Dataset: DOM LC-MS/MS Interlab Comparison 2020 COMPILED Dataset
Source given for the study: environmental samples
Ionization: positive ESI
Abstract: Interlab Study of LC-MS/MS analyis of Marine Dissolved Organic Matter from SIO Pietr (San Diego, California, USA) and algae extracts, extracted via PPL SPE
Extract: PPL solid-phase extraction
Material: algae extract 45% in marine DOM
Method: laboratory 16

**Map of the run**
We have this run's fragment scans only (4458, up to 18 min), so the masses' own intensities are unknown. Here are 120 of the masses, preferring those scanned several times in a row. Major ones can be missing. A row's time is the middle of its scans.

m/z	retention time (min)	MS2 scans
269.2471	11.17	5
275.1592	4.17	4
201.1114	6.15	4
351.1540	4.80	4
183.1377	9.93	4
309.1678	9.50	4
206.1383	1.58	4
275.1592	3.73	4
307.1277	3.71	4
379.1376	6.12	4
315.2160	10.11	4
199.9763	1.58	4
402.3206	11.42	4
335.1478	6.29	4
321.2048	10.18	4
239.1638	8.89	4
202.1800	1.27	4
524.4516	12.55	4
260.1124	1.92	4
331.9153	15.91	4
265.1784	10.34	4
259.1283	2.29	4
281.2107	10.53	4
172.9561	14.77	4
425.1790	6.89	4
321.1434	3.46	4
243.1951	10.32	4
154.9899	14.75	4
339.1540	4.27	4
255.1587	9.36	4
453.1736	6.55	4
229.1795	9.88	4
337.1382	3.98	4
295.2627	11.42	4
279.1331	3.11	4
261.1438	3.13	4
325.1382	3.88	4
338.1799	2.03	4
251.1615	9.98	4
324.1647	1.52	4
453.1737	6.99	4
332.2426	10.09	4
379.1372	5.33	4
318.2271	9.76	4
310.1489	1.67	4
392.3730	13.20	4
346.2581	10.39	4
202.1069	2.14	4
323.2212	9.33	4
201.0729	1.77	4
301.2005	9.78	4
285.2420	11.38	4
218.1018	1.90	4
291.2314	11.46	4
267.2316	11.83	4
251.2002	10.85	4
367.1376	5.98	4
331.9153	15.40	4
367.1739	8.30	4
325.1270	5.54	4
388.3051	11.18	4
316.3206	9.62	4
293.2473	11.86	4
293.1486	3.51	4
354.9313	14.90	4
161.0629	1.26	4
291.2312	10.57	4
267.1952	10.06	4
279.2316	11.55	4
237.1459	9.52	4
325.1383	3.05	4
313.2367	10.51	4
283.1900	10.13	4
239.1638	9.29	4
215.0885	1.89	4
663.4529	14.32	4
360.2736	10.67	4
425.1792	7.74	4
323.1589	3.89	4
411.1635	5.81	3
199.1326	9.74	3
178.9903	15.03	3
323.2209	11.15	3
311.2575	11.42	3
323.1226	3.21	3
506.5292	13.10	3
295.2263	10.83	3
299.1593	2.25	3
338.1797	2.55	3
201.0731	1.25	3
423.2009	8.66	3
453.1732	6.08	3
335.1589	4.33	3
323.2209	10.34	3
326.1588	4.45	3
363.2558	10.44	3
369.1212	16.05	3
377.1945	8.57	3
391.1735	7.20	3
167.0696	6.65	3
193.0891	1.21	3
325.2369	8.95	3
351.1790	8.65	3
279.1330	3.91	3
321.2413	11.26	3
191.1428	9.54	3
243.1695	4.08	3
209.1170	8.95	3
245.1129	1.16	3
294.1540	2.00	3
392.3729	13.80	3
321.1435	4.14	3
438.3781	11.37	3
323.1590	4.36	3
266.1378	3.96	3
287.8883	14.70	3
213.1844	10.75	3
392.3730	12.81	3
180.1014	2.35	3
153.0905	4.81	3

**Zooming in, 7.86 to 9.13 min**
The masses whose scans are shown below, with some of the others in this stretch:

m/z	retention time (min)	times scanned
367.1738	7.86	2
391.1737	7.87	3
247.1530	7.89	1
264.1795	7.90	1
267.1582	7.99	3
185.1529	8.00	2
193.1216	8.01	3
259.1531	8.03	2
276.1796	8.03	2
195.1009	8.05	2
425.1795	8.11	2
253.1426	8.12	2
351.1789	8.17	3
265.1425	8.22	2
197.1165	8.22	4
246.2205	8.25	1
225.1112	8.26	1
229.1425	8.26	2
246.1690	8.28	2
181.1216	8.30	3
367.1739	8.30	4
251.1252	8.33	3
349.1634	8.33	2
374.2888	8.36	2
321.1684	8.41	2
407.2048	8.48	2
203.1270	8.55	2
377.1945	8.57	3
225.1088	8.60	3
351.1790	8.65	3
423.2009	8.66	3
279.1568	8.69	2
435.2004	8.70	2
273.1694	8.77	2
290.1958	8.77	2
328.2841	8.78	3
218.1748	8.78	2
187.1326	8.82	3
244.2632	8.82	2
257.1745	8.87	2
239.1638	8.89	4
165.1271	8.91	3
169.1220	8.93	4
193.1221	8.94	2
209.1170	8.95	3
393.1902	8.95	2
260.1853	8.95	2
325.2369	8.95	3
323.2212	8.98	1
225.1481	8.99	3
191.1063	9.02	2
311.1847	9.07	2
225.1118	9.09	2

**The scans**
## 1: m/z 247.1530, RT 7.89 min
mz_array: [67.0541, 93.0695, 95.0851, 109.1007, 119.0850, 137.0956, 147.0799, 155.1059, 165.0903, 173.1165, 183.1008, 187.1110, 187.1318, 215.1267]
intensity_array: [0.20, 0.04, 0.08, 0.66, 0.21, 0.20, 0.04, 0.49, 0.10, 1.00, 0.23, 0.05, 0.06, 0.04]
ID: Tentatively dimethyl 2-hydroxydecanedioate, COC(=O)CCCCCCCC(O)C(=O)OC or a related isomer (C12H22O5, [M+H]+). Estimated probability 0.51.
Peak formulas, by exact mass: m/z 67.0541 C5H7+ (loss of C7H16O5) | m/z 93.0695 C7H9+ | m/z 95.0851 C7H11+ (loss of C5H12O5) | m/z 109.1007 C8H13+ (loss of C4H10O5) | m/z 119.0850 C9H11+ | m/z 137.0956 C9H13O+ | m/z 147.0799 C10H11O+ | m/z 155.1059 C9H15O2+ (loss of C3H8O3) | m/z 165.0903 C10H13O2+ | m/z 173.1165 C9H17O3+ (loss of C3H6O2) | m/z 183.1008 C10H15O3+ | m/z 187.1318 C10H19O3+ (loss of C2H4O2) | m/z 215.1267 C11H19O4+ (loss of CH4O)
Candidates for C12H22O5 [M+H]+, with the chance of each: 0.24 dimethyl 2-hydroxydecanedioate, COC(=O)CCCCCCCC(O)C(=O)OC | 0.76 something else

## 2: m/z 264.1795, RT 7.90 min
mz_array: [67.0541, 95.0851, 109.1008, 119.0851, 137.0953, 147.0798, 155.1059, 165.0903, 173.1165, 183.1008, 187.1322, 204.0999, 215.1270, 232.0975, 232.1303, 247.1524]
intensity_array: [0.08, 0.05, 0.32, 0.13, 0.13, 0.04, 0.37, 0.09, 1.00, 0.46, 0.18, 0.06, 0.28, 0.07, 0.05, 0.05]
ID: Elutes with scan 1, and together they fit one molecule, C12H22O5, as [M+H]+ there and [M+NH4]+ here. Tentatively dimethyl 2-hydroxydecanedioate, COC(=O)CCCCCCCC(O)C(=O)OC or a related isomer (C12H22O5, [M+NH4]+). Estimated probability 0.52.
Peak formulas, by exact mass: m/z 67.0541 C5H7+ | m/z 95.0851 C7H11+ | m/z 109.1008 C8H13+ | m/z 119.0851 C9H11+ | m/z 137.0953 C9H13O+ | m/z 147.0798 C10H11O+ | m/z 155.1059 C9H15O2+ | m/z 165.0903 C10H13O2+ | m/z 173.1165 C9H17O3+ (loss of C3H9NO2) | m/z 183.1008 C10H15O3+ | m/z 187.1322 C10H19O3+ (loss of C2H7NO2) | m/z 215.1270 C11H19O4+ | m/z 247.1524 C12H23O5+ (loss of NH3)
Candidates for C12H22O5 [M+NH4]+, with the chance of each: 0.27 dimethyl 2-hydroxydecanedioate, COC(=O)CCCCCCCC(O)C(=O)OC | 0.04 dimethyl 2-methoxynonanedioate, COC(=O)CCCCCCC(OC)C(=O)OC | 0.69 something else

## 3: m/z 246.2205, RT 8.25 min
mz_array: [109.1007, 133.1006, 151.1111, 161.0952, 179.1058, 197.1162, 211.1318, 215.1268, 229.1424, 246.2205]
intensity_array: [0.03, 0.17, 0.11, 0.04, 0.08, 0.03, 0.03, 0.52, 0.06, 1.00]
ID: Fragments with one fitting formula: 133.1006 C10H13+, 109.1007 C8H13+.

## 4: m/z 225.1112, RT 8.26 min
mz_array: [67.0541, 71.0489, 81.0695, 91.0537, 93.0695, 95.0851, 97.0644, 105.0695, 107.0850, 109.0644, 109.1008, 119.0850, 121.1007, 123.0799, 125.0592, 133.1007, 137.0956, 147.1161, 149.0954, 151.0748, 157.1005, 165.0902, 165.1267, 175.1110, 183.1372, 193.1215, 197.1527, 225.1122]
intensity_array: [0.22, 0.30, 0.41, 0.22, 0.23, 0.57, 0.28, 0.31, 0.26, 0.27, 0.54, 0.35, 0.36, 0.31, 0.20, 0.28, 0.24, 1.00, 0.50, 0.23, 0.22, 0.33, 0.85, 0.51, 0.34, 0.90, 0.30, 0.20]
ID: Composition C12H17O4+; not identified further. Estimated probability 0.99.
Peak formulas, by exact mass: m/z 67.0541 C5H7+ (loss of C7H10O4) | m/z 71.0489 C4H7O+ (loss of C8H10O3) | m/z 81.0695 C6H9+ (loss of C6H8O4) | m/z 91.0537 C7H7+ (loss of C5H10O4) | m/z 93.0695 C7H9+ (loss of C5H8O4) | m/z 95.0851 C7H11+ (loss of C5H6O4) | m/z 97.0644 C6H9O+ (loss of C6H8O3) | m/z 105.0695 C8H9+ (loss of C4H8O4) | m/z 107.0850 C8H11+ (loss of C4H6O4) | m/z 109.0644 C7H9O+ (loss of C5H8O3) | m/z 109.1008 C8H13+ (loss of C4H4O4) | m/z 119.0850 C9H11+ (loss of C3H6O4) | m/z 121.1007 C9H13+ (loss of C3H4O4) | m/z 123.0799 C8H11O+ (loss of C4H6O3) | m/z 125.0592 C7H9O2+ (loss of C5H8O2) | m/z 133.1007 C10H13+ (loss of C2H4O4) | m/z 137.0956 C9H13O+ (loss of C3H4O3) | m/z 147.1161 C11H15+ (loss of CH2O4) | m/z 149.0954 C10H13O+ (loss of C2H4O3) | m/z 151.0748 C9H11O2+ (loss of C3H6O2) | m/z 165.0902 C10H13O2+ (loss of C2H4O2) | m/z 225.1122 C12H17O4+ precursor

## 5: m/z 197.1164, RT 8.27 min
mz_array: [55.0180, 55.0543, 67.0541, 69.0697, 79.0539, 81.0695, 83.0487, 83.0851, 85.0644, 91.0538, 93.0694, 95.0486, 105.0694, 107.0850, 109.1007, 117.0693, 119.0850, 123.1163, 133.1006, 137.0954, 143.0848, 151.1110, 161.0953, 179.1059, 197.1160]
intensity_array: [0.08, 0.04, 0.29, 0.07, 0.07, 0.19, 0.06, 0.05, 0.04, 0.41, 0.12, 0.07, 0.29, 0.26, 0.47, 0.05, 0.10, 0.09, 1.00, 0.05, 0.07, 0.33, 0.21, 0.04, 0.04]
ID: Composition C11H17O3+; not identified further. Estimated probability 1.00.
Peak formulas, by exact mass: m/z 55.0180 C3H3O+ (loss of C8H14O2) | m/z 55.0543 C4H7+ (loss of C7H10O3) | m/z 67.0541 C5H7+ (loss of C6H10O3) | m/z 69.0697 C5H9+ (loss of C6H8O3) | m/z 79.0539 C6H7+ (loss of C5H10O3) | m/z 81.0695 C6H9+ (loss of C5H8O3) | m/z 83.0487 C5H7O+ (loss of C6H10O2) | m/z 83.0851 C6H11+ (loss of C5H6O3) | m/z 85.0644 C5H9O+ (loss of C6H8O2) | m/z 91.0538 C7H7+ (loss of C4H10O3) | m/z 93.0694 C7H9+ (loss of C4H8O3) | m/z 95.0486 C6H7O+ (loss of C5H10O2) | m/z 105.0694 C8H9+ (loss of C3H8O3) | m/z 107.0850 C8H11+ (loss of C3H6O3) | m/z 109.1007 C8H13+ (loss of C3H4O3) | m/z 117.0693 C9H9+ | m/z 119.0850 C9H11+ (loss of C2H6O3) | m/z 123.1163 C9H15+ (loss of C2H2O3) | m/z 133.1006 C10H13+ (loss of CH2O2 + H2O) | m/z 137.0954 C9H13O+ (loss of C2H4O2) | m/z 143.0848 C11H11+ (loss of 3 H2O) | m/z 151.1110 C10H15O+ (loss of CH2O2) | m/z 161.0953 C11H13O+ (loss of 2 H2O) | m/z 179.1059 C11H15O2+ (loss of H2O) | m/z 197.1160 C11H17O3+ precursor

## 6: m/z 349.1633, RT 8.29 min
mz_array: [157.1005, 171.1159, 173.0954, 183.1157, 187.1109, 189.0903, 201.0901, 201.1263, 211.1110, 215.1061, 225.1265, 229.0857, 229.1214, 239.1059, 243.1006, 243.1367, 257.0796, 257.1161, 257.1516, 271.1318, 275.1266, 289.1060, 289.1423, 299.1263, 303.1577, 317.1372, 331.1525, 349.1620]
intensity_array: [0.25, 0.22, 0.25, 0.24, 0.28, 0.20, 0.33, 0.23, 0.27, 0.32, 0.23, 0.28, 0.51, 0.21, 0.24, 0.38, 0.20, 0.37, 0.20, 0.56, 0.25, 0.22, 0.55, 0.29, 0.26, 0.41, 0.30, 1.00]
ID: Composition C19H25O6+; not identified further. Estimated probability 1.00.
Peak formulas, by exact mass: m/z 157.1005 C12H13+ (loss of C7H12O6) | m/z 171.1159 C13H15+ (loss of C6H10O6) | m/z 173.0954 C12H13O+ (loss of C7H12O5) | m/z 183.1157 C14H15+ (loss of C5H10O6) | m/z 187.1109 C13H15O+ (loss of C6H10O5) | m/z 189.0903 C12H13O2+ (loss of C7H12O4) | m/z 201.0901 C13H13O2+ (loss of C6H12O4) | m/z 201.1263 C14H17O+ (loss of C5H8O5) | m/z 211.1110 C15H15O+ (loss of C4H10O5) | m/z 215.1061 C14H15O2+ (loss of C5H10O4) | m/z 225.1265 C16H17O+ (loss of C3H8O5) | m/z 229.0857 C14H13O3+ (loss of C5H12O3) | m/z 229.1214 C15H17O2+ (loss of C4H8O4) | m/z 239.1059 C16H15O2+ | m/z 243.1006 C15H15O3+ (loss of C4H10O3) | m/z 243.1367 C16H19O2+ (loss of C3H6O4) | m/z 257.1161 C16H17O3+ (loss of C3H8O3) | m/z 271.1318 C17H19O3+ (loss of C2H6O3) | m/z 275.1266 C16H19O4+ (loss of C3H6O2) | m/z 289.1060 C16H17O5+ (loss of C3H8O) | m/z 289.1423 C17H21O4+ (loss of C2H4O2) | m/z 299.1263 C18H19O4+ | m/z 303.1577 C18H23O4+ (loss of CH2O2) | m/z 317.1372 C18H21O5+ (loss of CH4O) | m/z 331.1525 C19H23O5+ (loss of H2O) | m/z 349.1620 C19H25O6+ precursor

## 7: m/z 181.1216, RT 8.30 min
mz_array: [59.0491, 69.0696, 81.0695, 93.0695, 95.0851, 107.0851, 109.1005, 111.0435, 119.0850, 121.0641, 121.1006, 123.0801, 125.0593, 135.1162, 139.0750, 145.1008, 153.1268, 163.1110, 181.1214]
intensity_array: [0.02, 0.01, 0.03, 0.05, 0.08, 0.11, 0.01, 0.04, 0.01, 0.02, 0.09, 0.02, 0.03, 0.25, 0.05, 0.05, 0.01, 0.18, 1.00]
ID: Putatively Dihydroactinidiolide (C11H16O2, [M+H]+): C1CCC(C)(C)C2=CC(=O)OC12C. Compound class: Organoheterocyclic compounds / Benzofurans.
Peak formulas, by exact mass: m/z 59.0491 C3H7O+ (loss of C8H10O) | m/z 69.0696 C5H9+ (loss of C6H8O2) | m/z 81.0695 C6H9+ (loss of C5H8O2) | m/z 93.0695 C7H9+ (loss of C4H8O2) | m/z 95.0851 C7H11+ (loss of C4H6O2) | m/z 107.0851 C8H11+ (loss of C3H6O2) | m/z 109.1005 C8H13+ (loss of C3H4O2) | m/z 111.0435 C6H7O2+ (loss of C5H10) | m/z 119.0850 C9H11+ (loss of C2H6O2) | m/z 121.0641 C8H9O+ (loss of C3H8O) | m/z 121.1006 C9H13+ (loss of C2H4O2) | m/z 123.0801 C8H11O+ (loss of C3H6O) | m/z 125.0593 C7H9O2+ (loss of C4H8) | m/z 135.1162 C10H15+ (loss of CH2O2) | m/z 139.0750 C8H11O2+ (loss of C3H6) | m/z 145.1008 C11H13+ (loss of 2 H2O) | m/z 153.1268 C10H17O+ (loss of CO) | m/z 163.1110 C11H15O+ (loss of H2O) | m/z 181.1214 C11H17O2+ precursor

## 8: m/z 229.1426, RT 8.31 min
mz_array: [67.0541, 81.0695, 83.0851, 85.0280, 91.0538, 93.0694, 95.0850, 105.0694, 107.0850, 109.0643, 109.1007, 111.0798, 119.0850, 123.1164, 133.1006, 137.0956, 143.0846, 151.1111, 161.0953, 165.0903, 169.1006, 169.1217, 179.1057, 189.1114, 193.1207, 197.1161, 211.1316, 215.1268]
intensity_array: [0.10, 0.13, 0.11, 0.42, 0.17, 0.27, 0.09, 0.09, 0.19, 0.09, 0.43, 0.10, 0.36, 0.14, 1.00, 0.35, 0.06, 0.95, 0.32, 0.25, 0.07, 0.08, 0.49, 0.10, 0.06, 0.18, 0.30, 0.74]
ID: Composition C12H21O4+; not identified further. Estimated probability 1.00.
Peak formulas, by exact mass: m/z 67.0541 C5H7+ (loss of C7H14O4) | m/z 81.0695 C6H9+ (loss of C6H12O4) | m/z 83.0851 C6H11+ (loss of C6H10O4) | m/z 85.0280 C4H5O2+ (loss of C8H16O2) | m/z 91.0538 C7H7+ | m/z 93.0694 C7H9+ (loss of C5H12O4) | m/z 95.0850 C7H11+ (loss of C5H10O4) | m/z 105.0694 C8H9+ | m/z 107.0850 C8H11+ (loss of C4H10O4) | m/z 109.0643 C7H9O+ (loss of C5H12O3) | m/z 109.1007 C8H13+ (loss of C4H8O4) | m/z 111.0798 C7H11O+ (loss of C5H10O3) | m/z 119.0850 C9H11+ | m/z 123.1164 C9H15+ (loss of C3H6O4) | m/z 133.1006 C10H13+ | m/z 137.0956 C9H13O+ (loss of C3H8O3) | m/z 143.0846 C11H11+ | m/z 151.1111 C10H15O+ (loss of C2H6O3) | m/z 161.0953 C11H13O+ | m/z 165.0903 C10H13O2+ | m/z 169.1217 C10H17O2+ (loss of C2H4O2) | m/z 179.1057 C11H15O2+ | m/z 189.1114 C9H17O4+ (loss of C3H4) | m/z 197.1161 C11H17O3+ (loss of CH4O) | m/z 211.1316 C12H19O3+ (loss of H2O) | m/z 215.1268 C11H19O4+ (loss of CH2)

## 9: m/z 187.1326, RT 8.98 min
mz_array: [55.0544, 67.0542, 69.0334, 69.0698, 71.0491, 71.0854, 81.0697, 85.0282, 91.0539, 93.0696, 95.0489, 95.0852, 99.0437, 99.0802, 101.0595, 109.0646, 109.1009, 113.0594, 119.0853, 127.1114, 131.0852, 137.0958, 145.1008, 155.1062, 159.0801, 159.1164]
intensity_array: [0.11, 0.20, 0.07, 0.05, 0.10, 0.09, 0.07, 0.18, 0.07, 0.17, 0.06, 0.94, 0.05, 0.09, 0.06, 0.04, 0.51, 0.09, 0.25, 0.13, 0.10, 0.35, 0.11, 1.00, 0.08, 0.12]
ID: C10H19O3+; most likely C10H18O3 as [M+H]+. No structure assigned. Estimated probability 0.98.
Peak formulas, by exact mass: m/z 55.0544 C4H7+ (loss of C6H12O3) | m/z 67.0542 C5H7+ (loss of C5H12O3) | m/z 69.0334 C4H5O+ (loss of C6H14O2) | m/z 69.0698 C5H9+ (loss of C5H10O3) | m/z 71.0491 C4H7O+ (loss of C6H12O2) | m/z 71.0854 C5H11+ (loss of C5H8O3) | m/z 81.0697 C6H9+ (loss of C4H10O3) | m/z 85.0282 C4H5O2+ (loss of C6H14O) | m/z 91.0539 C7H7+ | m/z 93.0696 C7H9+ | m/z 95.0489 C6H7O+ | m/z 95.0852 C7H11+ (loss of C3H8O3) | m/z 99.0437 C5H7O2+ (loss of C5H12O) | m/z 99.0802 C6H11O+ (loss of C4H8O2) | m/z 101.0595 C5H9O2+ (loss of C5H10O) | m/z 109.0646 C7H9O+ | m/z 109.1009 C8H13+ (loss of C2H6O3) | m/z 113.0594 C6H9O2+ (loss of C4H10O) | m/z 119.0853 C9H11+ | m/z 127.1114 C8H15O+ (loss of C2H4O2) | m/z 137.0958 C9H13O+ | m/z 155.1062 C9H15O2+ (loss of CH4O)

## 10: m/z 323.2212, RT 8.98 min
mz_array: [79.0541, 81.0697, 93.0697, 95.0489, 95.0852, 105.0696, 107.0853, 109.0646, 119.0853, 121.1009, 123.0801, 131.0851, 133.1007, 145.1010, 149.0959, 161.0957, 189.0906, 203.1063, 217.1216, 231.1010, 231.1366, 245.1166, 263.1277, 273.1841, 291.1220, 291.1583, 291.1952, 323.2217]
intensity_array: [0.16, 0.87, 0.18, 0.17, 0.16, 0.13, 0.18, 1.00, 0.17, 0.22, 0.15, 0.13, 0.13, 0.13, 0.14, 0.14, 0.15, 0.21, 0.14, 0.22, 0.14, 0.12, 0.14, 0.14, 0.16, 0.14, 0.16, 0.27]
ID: Composition C19H31O4+; not identified further. Estimated probability 1.00.
Peak formulas, by exact mass: m/z 79.0541 C6H7+ | m/z 81.0697 C6H9+ | m/z 93.0697 C7H9+ | m/z 95.0489 C6H7O+ | m/z 95.0852 C7H11+ | m/z 105.0696 C8H9+ | m/z 107.0853 C8H11+ | m/z 109.0646 C7H9O+ | m/z 119.0853 C9H11+ | m/z 121.1009 C9H13+ | m/z 123.0801 C8H11O+ | m/z 131.0851 C10H11+ (loss of C9H20O4) | m/z 133.1007 C10H13+ (loss of C9H18O4) | m/z 145.1010 C11H13+ (loss of C8H18O4) | m/z 149.0959 C10H13O+ (loss of C9H18O3) | m/z 161.0957 C11H13O+ (loss of C8H18O3) | m/z 273.1841 C18H25O2+ | m/z 291.1952 C18H27O3+ (loss of CH4O) | m/z 323.2217 C19H31O4+ precursor

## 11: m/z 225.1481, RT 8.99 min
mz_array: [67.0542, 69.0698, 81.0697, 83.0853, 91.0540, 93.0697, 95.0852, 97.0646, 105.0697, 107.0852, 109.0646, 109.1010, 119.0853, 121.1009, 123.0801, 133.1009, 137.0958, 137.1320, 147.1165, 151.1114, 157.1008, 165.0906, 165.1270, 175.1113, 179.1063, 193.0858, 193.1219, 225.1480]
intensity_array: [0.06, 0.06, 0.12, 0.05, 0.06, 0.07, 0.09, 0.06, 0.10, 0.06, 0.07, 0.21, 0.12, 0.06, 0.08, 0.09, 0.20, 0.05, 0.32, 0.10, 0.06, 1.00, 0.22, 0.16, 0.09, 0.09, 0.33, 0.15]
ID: Composition C13H21O3+; not identified further. Estimated probability 1.00.
Peak formulas, by exact mass: m/z 67.0542 C5H7+ (loss of C8H14O3) | m/z 69.0698 C5H9+ (loss of C8H12O3) | m/z 81.0697 C6H9+ (loss of C7H12O3) | m/z 83.0853 C6H11+ (loss of C7H10O3) | m/z 91.0540 C7H7+ (loss of C6H14O3) | m/z 93.0697 C7H9+ (loss of C6H12O3) | m/z 95.0852 C7H11+ (loss of C6H10O3) | m/z 97.0646 C6H9O+ (loss of C7H12O2) | m/z 105.0697 C8H9+ (loss of C5H12O3) | m/z 107.0852 C8H11+ (loss of C5H10O3) | m/z 109.0646 C7H9O+ (loss of C6H12O2) | m/z 109.1010 C8H13+ (loss of C5H8O3) | m/z 119.0853 C9H11+ (loss of C4H10O3) | m/z 121.1009 C9H13+ (loss of C4H8O3) | m/z 123.0801 C8H11O+ (loss of C5H10O2) | m/z 133.1009 C10H13+ (loss of C3H8O3) | m/z 137.0958 C9H13O+ (loss of C4H8O2) | m/z 137.1320 C10H17+ (loss of C3H4O3) | m/z 147.1165 C11H15+ (loss of C2H6O3) | m/z 151.1114 C10H15O+ (loss of C3H6O2) | m/z 157.1008 C12H13+ | m/z 165.0906 C10H13O2+ (loss of C3H8O) | m/z 165.1270 C11H17O+ (loss of C2H4O2) | m/z 175.1113 C12H15O+ | m/z 179.1063 C11H15O2+ (loss of C2H6O) | m/z 193.1219 C12H17O2+ (loss of CH4O) | m/z 225.1480 C13H21O3+ precursor

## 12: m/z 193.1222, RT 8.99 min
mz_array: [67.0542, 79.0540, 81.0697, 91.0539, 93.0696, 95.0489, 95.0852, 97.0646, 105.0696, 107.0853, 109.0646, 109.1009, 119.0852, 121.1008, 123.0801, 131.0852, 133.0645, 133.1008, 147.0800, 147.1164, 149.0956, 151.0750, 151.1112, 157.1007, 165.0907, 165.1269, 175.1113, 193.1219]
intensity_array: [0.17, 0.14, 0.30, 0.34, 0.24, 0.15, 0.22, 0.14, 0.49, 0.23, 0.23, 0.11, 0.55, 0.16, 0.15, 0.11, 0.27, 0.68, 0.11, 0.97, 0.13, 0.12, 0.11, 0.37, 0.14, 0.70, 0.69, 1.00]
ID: Composition C12H17O2+; not identified further. Estimated probability 1.00.
Peak formulas, by exact mass: m/z 67.0542 C5H7+ (loss of C7H10O2) | m/z 79.0540 C6H7+ (loss of C6H10O2) | m/z 81.0697 C6H9+ (loss of C6H8O2) | m/z 91.0539 C7H7+ (loss of C5H10O2) | m/z 93.0696 C7H9+ (loss of C5H8O2) | m/z 95.0489 C6H7O+ (loss of C6H10O) | m/z 95.0852 C7H11+ (loss of C5H6O2) | m/z 97.0646 C6H9O+ (loss of C6H8O) | m/z 105.0696 C8H9+ (loss of C4H8O2) | m/z 107.0853 C8H11+ (loss of C4H6O2) | m/z 109.0646 C7H9O+ (loss of C5H8O) | m/z 109.1009 C8H13+ (loss of C4H4O2) | m/z 119.0852 C9H11+ (loss of C3H6O2) | m/z 121.1008 C9H13+ (loss of C3H4O2) | m/z 123.0801 C8H11O+ (loss of C4H6O) | m/z 131.0852 C10H11+ (loss of C2H6O2) | m/z 133.0645 C9H9O+ (loss of C3H8O) | m/z 133.1008 C10H13+ (loss of C2H4O2) | m/z 147.0800 C10H11O+ (loss of C2H6O) | m/z 147.1164 C11H15+ (loss of CH2O2) | m/z 149.0956 C10H13O+ (loss of C2H4O) | m/z 151.0750 C9H11O2+ (loss of C3H6) | m/z 151.1112 C10H15O+ (loss of C2H2O) | m/z 157.1007 C12H13+ (loss of 2 H2O) | m/z 165.0907 C10H13O2+ (loss of C2H4) | m/z 165.1269 C11H17O+ (loss of CO) | m/z 175.1113 C12H15O+ (loss of H2O) | m/z 193.1219 C12H17O2+ precursor

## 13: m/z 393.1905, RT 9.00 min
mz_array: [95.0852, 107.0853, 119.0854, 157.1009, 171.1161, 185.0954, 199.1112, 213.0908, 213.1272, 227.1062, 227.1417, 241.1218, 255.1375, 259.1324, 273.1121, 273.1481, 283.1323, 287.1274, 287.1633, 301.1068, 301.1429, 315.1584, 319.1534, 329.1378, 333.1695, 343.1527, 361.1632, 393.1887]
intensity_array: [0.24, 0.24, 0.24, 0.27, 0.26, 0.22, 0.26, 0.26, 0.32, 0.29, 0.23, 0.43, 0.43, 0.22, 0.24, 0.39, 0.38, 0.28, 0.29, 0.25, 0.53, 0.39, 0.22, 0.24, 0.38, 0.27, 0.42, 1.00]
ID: C21H29O7+; most likely C21H28O7 as [M+H]+. No structure assigned. Estimated probability 0.87.
Peak formulas, by exact mass: m/z 95.0852 C7H11+ | m/z 107.0853 C8H11+ | m/z 119.0854 C9H11+ | m/z 157.1009 C12H13+ | m/z 171.1161 C13H15+ | m/z 185.0954 C13H13O+ | m/z 199.1112 C14H15O+ (loss of C7H14O6) | m/z 213.0908 C14H13O2+ (loss of C7H16O5) | m/z 213.1272 C15H17O+ (loss of C6H12O6) | m/z 227.1062 C15H15O2+ (loss of C6H14O5) | m/z 227.1417 C16H19O+ (loss of C5H10O6) | m/z 241.1218 C16H17O2+ (loss of C5H12O5) | m/z 255.1375 C17H19O2+ (loss of C4H10O5) | m/z 259.1324 C16H19O3+ (loss of C5H10O4) | m/z 273.1121 C16H17O4+ (loss of C5H12O3) | m/z 273.1481 C17H21O3+ (loss of C4H8O4) | m/z 283.1323 C18H19O3+ | m/z 287.1274 C17H19O4+ (loss of C4H10O3) | m/z 287.1633 C18H23O3+ (loss of C3H6O4) | m/z 301.1429 C18H21O4+ (loss of C3H8O3) | m/z 315.1584 C19H23O4+ (loss of C2H6O3) | m/z 319.1534 C18H23O5+ (loss of C3H6O2) | m/z 329.1378 C19H21O5+ | m/z 333.1695 C19H25O5+ (loss of C2H4O2) | m/z 343.1527 C20H23O5+ | m/z 361.1632 C20H25O6+ (loss of CH4O) | m/z 393.1887 C21H29O7+ precursor

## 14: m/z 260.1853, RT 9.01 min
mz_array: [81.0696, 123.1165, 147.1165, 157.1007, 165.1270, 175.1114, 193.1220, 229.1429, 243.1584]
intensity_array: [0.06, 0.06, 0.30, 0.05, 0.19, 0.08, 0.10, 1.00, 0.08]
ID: Composition C13H26NO4+; not identified further. Estimated probability 1.00.
Peak formulas, by exact mass: m/z 81.0696 C6H9+ (loss of C7H17NO4) | m/z 123.1165 C9H15+ (loss of C4H11NO4) | m/z 147.1165 C11H15+ | m/z 157.1007 C12H13+ | m/z 165.1270 C11H17O+ | m/z 175.1114 C12H15O+ | m/z 193.1220 C12H17O2+ | m/z 229.1429 C12H21O4+ (loss of CH5N) | m/z 243.1584 C13H23O4+ (loss of NH3)

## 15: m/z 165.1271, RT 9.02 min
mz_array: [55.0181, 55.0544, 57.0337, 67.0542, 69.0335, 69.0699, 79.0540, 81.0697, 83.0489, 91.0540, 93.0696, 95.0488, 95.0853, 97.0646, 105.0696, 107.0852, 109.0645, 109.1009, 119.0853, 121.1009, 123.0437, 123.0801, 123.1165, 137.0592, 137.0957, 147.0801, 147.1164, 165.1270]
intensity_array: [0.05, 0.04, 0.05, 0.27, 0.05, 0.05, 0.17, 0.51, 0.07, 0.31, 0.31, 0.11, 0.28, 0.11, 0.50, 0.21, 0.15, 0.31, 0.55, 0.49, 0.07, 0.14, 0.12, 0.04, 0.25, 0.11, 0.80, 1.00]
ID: Composition C11H17O+; not identified further. Estimated probability 1.00. Class: Organooxygen compounds.
Peak formulas, by exact mass: m/z 55.0181 C3H3O+ (loss of C8H14) | m/z 55.0544 C4H7+ (loss of C7H10O) | m/z 57.0337 C3H5O+ (loss of C8H12) | m/z 67.0542 C5H7+ (loss of C6H10O) | m/z 69.0335 C4H5O+ (loss of C7H12) | m/z 69.0699 C5H9+ (loss of C6H8O) | m/z 79.0540 C6H7+ (loss of C5H10O) | m/z 81.0697 C6H9+ (loss of C5H8O) | m/z 83.0489 C5H7O+ (loss of C6H10) | m/z 91.0540 C7H7+ (loss of C4H10O) | m/z 93.0696 C7H9+ (loss of C4H8O) | m/z 95.0488 C6H7O+ (loss of C5H10) | m/z 95.0853 C7H11+ (loss of C4H6O) | m/z 97.0646 C6H9O+ (loss of C5H8) | m/z 105.0696 C8H9+ (loss of C3H8O) | m/z 107.0852 C8H11+ (loss of C3H6O) | m/z 109.0645 C7H9O+ (loss of C4H8) | m/z 109.1009 C8H13+ (loss of C3H4O) | m/z 119.0853 C9H11+ (loss of C2H6O) | m/z 121.1009 C9H13+ (loss of C2H4O) | m/z 123.0801 C8H11O+ (loss of C3H6) | m/z 123.1165 C9H15+ (loss of C2H2O) | m/z 137.0957 C9H13O+ (loss of C2H4) | m/z 147.1164 C11H15+ (loss of H2O) | m/z 165.1270 C11H17O+ precursor

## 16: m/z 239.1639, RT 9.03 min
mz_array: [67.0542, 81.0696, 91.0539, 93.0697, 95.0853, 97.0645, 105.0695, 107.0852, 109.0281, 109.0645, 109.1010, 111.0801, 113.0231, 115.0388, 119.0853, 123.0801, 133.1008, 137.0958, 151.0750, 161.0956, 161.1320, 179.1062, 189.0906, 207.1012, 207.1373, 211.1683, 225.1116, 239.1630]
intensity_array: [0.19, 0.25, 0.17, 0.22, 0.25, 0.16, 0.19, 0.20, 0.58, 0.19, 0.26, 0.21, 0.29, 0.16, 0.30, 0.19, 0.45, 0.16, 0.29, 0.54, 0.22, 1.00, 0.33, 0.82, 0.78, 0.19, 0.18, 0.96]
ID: Composition C14H23O3+; not identified further. Estimated probability 0.99.
Peak formulas, by exact mass: m/z 67.0542 C5H7+ (loss of C9H16O3) | m/z 81.0696 C6H9+ (loss of C8H14O3) | m/z 91.0539 C7H7+ (loss of C7H16O3) | m/z 93.0697 C7H9+ (loss of C7H14O3) | m/z 95.0853 C7H11+ (loss of C7H12O3) | m/z 97.0645 C6H9O+ (loss of C8H14O2) | m/z 105.0695 C8H9+ (loss of C6H14O3) | m/z 107.0852 C8H11+ (loss of C6H12O3) | m/z 109.0281 C6H5O2+ (loss of C8H18O) | m/z 109.0645 C7H9O+ (loss of C7H14O2) | m/z 109.1010 C8H13+ (loss of C6H10O3) | m/z 111.0801 C7H11O+ (loss of C7H12O2) | m/z 113.0231 C5H5O3+ (loss of C9H18) | m/z 115.0388 C5H7O3+ (loss of C9H16) | m/z 119.0853 C9H11+ (loss of C5H12O3) | m/z 123.0801 C8H11O+ (loss of C6H12O2) | m/z 133.1008 C10H13+ (loss of C4H10O3) | m/z 137.0958 C9H13O+ (loss of C5H10O2) | m/z 151.0750 C9H11O2+ (loss of C5H12O) | m/z 161.0956 C11H13O+ | m/z 161.1320 C12H17+ (loss of C2H6O3) | m/z 179.1062 C11H15O2+ (loss of C3H8O) | m/z 207.1373 C13H19O2+ (loss of CH4O) | m/z 211.1683 C13H23O2+ (loss of CO) | m/z 239.1630 C14H23O3+ precursor

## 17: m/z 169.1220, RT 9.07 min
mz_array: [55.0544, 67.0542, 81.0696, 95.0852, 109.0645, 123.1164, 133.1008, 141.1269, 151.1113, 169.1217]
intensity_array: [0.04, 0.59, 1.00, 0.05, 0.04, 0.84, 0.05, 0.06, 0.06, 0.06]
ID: Composition C10H17O2+; not identified further. Estimated probability 1.00.
Peak formulas, by exact mass: m/z 55.0544 C4H7+ (loss of C6H10O2) | m/z 67.0542 C5H7+ (loss of C5H10O2) | m/z 81.0696 C6H9+ (loss of C4H8O2) | m/z 95.0852 C7H11+ (loss of C3H6O2) | m/z 109.0645 C7H9O+ (loss of C3H8O) | m/z 123.1164 C9H15+ (loss of CH2O2) | m/z 133.1008 C10H13+ (loss of 2 H2O) | m/z 141.1269 C9H17O+ (loss of CO) | m/z 151.1113 C10H15O+ (loss of H2O) | m/z 169.1217 C10H17O2+ precursor

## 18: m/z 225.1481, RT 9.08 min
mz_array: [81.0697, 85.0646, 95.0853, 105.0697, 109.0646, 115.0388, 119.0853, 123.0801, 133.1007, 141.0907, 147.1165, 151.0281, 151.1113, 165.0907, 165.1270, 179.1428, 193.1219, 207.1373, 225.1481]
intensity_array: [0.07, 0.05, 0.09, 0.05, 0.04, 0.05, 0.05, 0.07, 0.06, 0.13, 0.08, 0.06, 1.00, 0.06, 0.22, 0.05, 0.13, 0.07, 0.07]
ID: Composition C13H21O3+; not identified further. Estimated probability 1.00.
Peak formulas, by exact mass: m/z 81.0697 C6H9+ (loss of C7H12O3) | m/z 85.0646 C5H9O+ (loss of C8H12O2) | m/z 95.0853 C7H11+ (loss of C6H10O3) | m/z 105.0697 C8H9+ (loss of C5H12O3) | m/z 109.0646 C7H9O+ (loss of C6H12O2) | m/z 115.0388 C5H7O3+ (loss of C8H14) | m/z 119.0853 C9H11+ (loss of C4H10O3) | m/z 123.0801 C8H11O+ (loss of C5H10O2) | m/z 133.1007 C10H13+ (loss of C3H8O3) | m/z 141.0907 C8H13O2+ (loss of C5H8O) | m/z 147.1165 C11H15+ (loss of C2H6O3) | m/z 151.1113 C10H15O+ (loss of C3H6O2) | m/z 165.0907 C10H13O2+ (loss of C3H8O) | m/z 165.1270 C11H17O+ (loss of C2H4O2) | m/z 179.1428 C12H19O+ (loss of CH2O2) | m/z 193.1219 C12H17O2+ (loss of CH4O) | m/z 207.1373 C13H19O2+ (loss of H2O) | m/z 225.1481 C13H21O3+ precursor

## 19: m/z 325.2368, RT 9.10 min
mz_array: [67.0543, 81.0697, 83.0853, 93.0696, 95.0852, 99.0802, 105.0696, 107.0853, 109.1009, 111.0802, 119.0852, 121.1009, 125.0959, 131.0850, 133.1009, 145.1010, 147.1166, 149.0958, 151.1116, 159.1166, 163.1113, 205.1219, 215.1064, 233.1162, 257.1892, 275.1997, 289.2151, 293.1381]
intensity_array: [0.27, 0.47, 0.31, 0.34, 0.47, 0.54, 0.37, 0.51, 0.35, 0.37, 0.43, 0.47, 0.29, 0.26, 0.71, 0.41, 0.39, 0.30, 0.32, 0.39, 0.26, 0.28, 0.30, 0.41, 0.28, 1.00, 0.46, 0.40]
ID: Composition C19H33O4+; not identified further. Estimated probability 1.00.
Peak formulas, by exact mass: m/z 67.0543 C5H7+ | m/z 81.0697 C6H9+ | m/z 83.0853 C6H11+ | m/z 93.0696 C7H9+ | m/z 95.0852 C7H11+ | m/z 99.0802 C6H11O+ | m/z 105.0696 C8H9+ | m/z 107.0853 C8H11+ | m/z 109.1009 C8H13+ | m/z 111.0802 C7H11O+ | m/z 119.0852 C9H11+ | m/z 121.1009 C9H13+ | m/z 125.0959 C8H13O+ | m/z 131.0850 C10H11+ | m/z 133.1009 C10H13+ (loss of C9H20O4) | m/z 145.1010 C11H13+ | m/z 147.1166 C11H15+ (loss of C8H18O4) | m/z 149.0958 C10H13O+ (loss of C9H20O3) | m/z 151.1116 C10H15O+ (loss of C9H18O3) | m/z 159.1166 C12H15+ | m/z 163.1113 C11H15O+ (loss of C8H18O3) | m/z 257.1892 C18H25O+ | m/z 275.1997 C18H27O2+ | m/z 289.2151 C19H29O2+ (loss of 2 H2O)

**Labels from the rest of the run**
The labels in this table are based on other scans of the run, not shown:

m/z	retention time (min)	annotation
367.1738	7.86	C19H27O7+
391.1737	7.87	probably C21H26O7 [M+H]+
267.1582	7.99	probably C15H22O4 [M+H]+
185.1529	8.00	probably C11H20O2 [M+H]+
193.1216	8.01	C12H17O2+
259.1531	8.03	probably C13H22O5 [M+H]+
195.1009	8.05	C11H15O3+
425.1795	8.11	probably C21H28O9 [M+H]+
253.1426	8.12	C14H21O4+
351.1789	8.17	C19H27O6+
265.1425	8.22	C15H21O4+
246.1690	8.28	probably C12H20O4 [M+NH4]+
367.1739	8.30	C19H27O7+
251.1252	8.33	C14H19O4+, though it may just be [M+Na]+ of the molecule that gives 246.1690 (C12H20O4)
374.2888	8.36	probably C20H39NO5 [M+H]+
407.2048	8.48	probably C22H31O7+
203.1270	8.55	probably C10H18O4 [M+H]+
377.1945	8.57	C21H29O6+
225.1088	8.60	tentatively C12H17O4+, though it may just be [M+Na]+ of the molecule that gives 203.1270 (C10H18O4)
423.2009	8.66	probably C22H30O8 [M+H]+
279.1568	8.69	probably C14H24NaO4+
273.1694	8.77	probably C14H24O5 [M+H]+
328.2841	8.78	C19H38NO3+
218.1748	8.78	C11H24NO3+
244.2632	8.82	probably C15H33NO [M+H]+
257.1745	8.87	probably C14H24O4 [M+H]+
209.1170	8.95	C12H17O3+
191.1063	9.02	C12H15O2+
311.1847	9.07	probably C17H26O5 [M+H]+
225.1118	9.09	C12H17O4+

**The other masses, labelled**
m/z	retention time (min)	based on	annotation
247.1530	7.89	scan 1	tentatively dimethyl 2-hydroxydecanedioate or an isomer, C12H22O5 [M+H]+
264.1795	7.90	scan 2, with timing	probably [M+NH4]+ of the molecule that gives 247.1530 (tentatively dimethyl 2-hydroxydecanedioate or an isomer)
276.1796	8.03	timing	probably [M+NH4]+ of the molecule that gives 259.1531 (C13H22O5)
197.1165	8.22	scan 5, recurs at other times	C11H17O3+ (perhaps background, or a peak's tail)
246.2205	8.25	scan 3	unknown
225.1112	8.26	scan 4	C12H17O4+
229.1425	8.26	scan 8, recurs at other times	C12H21O4+ (perhaps background, or a peak's tail)
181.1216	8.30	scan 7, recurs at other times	putatively Dihydroactinidiolide, C11H16O2 [M+H]+ (perhaps background, or a peak's tail)
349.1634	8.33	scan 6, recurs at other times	C19H25O6+ (perhaps background, or a peak's tail)
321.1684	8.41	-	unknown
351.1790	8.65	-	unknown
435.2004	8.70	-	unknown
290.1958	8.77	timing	probably [M+NH4]+ of the molecule that gives 273.1694 (C14H24O5)
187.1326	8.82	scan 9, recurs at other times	probably C10H18O3 [M+H]+ (perhaps background, or a peak's tail)
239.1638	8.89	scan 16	C14H23O3+
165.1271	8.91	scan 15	C11H17O+
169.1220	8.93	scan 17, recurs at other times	C10H17O2+ (perhaps background, or a peak's tail)
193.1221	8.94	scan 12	C12H17O2+, in a PEG-type series, so probably a contaminant
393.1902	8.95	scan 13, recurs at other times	probably C21H28O7 [M+H]+ (perhaps background, or a peak's tail)
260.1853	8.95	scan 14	C13H26NO4+
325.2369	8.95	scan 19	C19H33O4+
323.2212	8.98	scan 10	C19H31O4+
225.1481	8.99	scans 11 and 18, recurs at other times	C13H21O3+ (perhaps background, or a peak's tail)

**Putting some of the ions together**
- At 7.89 min, 2 masses probably come from one molecule, tentatively dimethyl 2-hydroxydecanedioate or an isomer (C12H22O5): 247.1530 [M+H]+ and 264.1795 [M+NH4]+.
- At 8.03 min, 2 masses probably come from one molecule, C13H22O5: 259.1531 [M+H]+ and 276.1796 [M+NH4]+.
- At 8.77 min, 2 masses probably come from one molecule, C14H24O5: 273.1694 [M+H]+ and 290.1958 [M+NH4]+.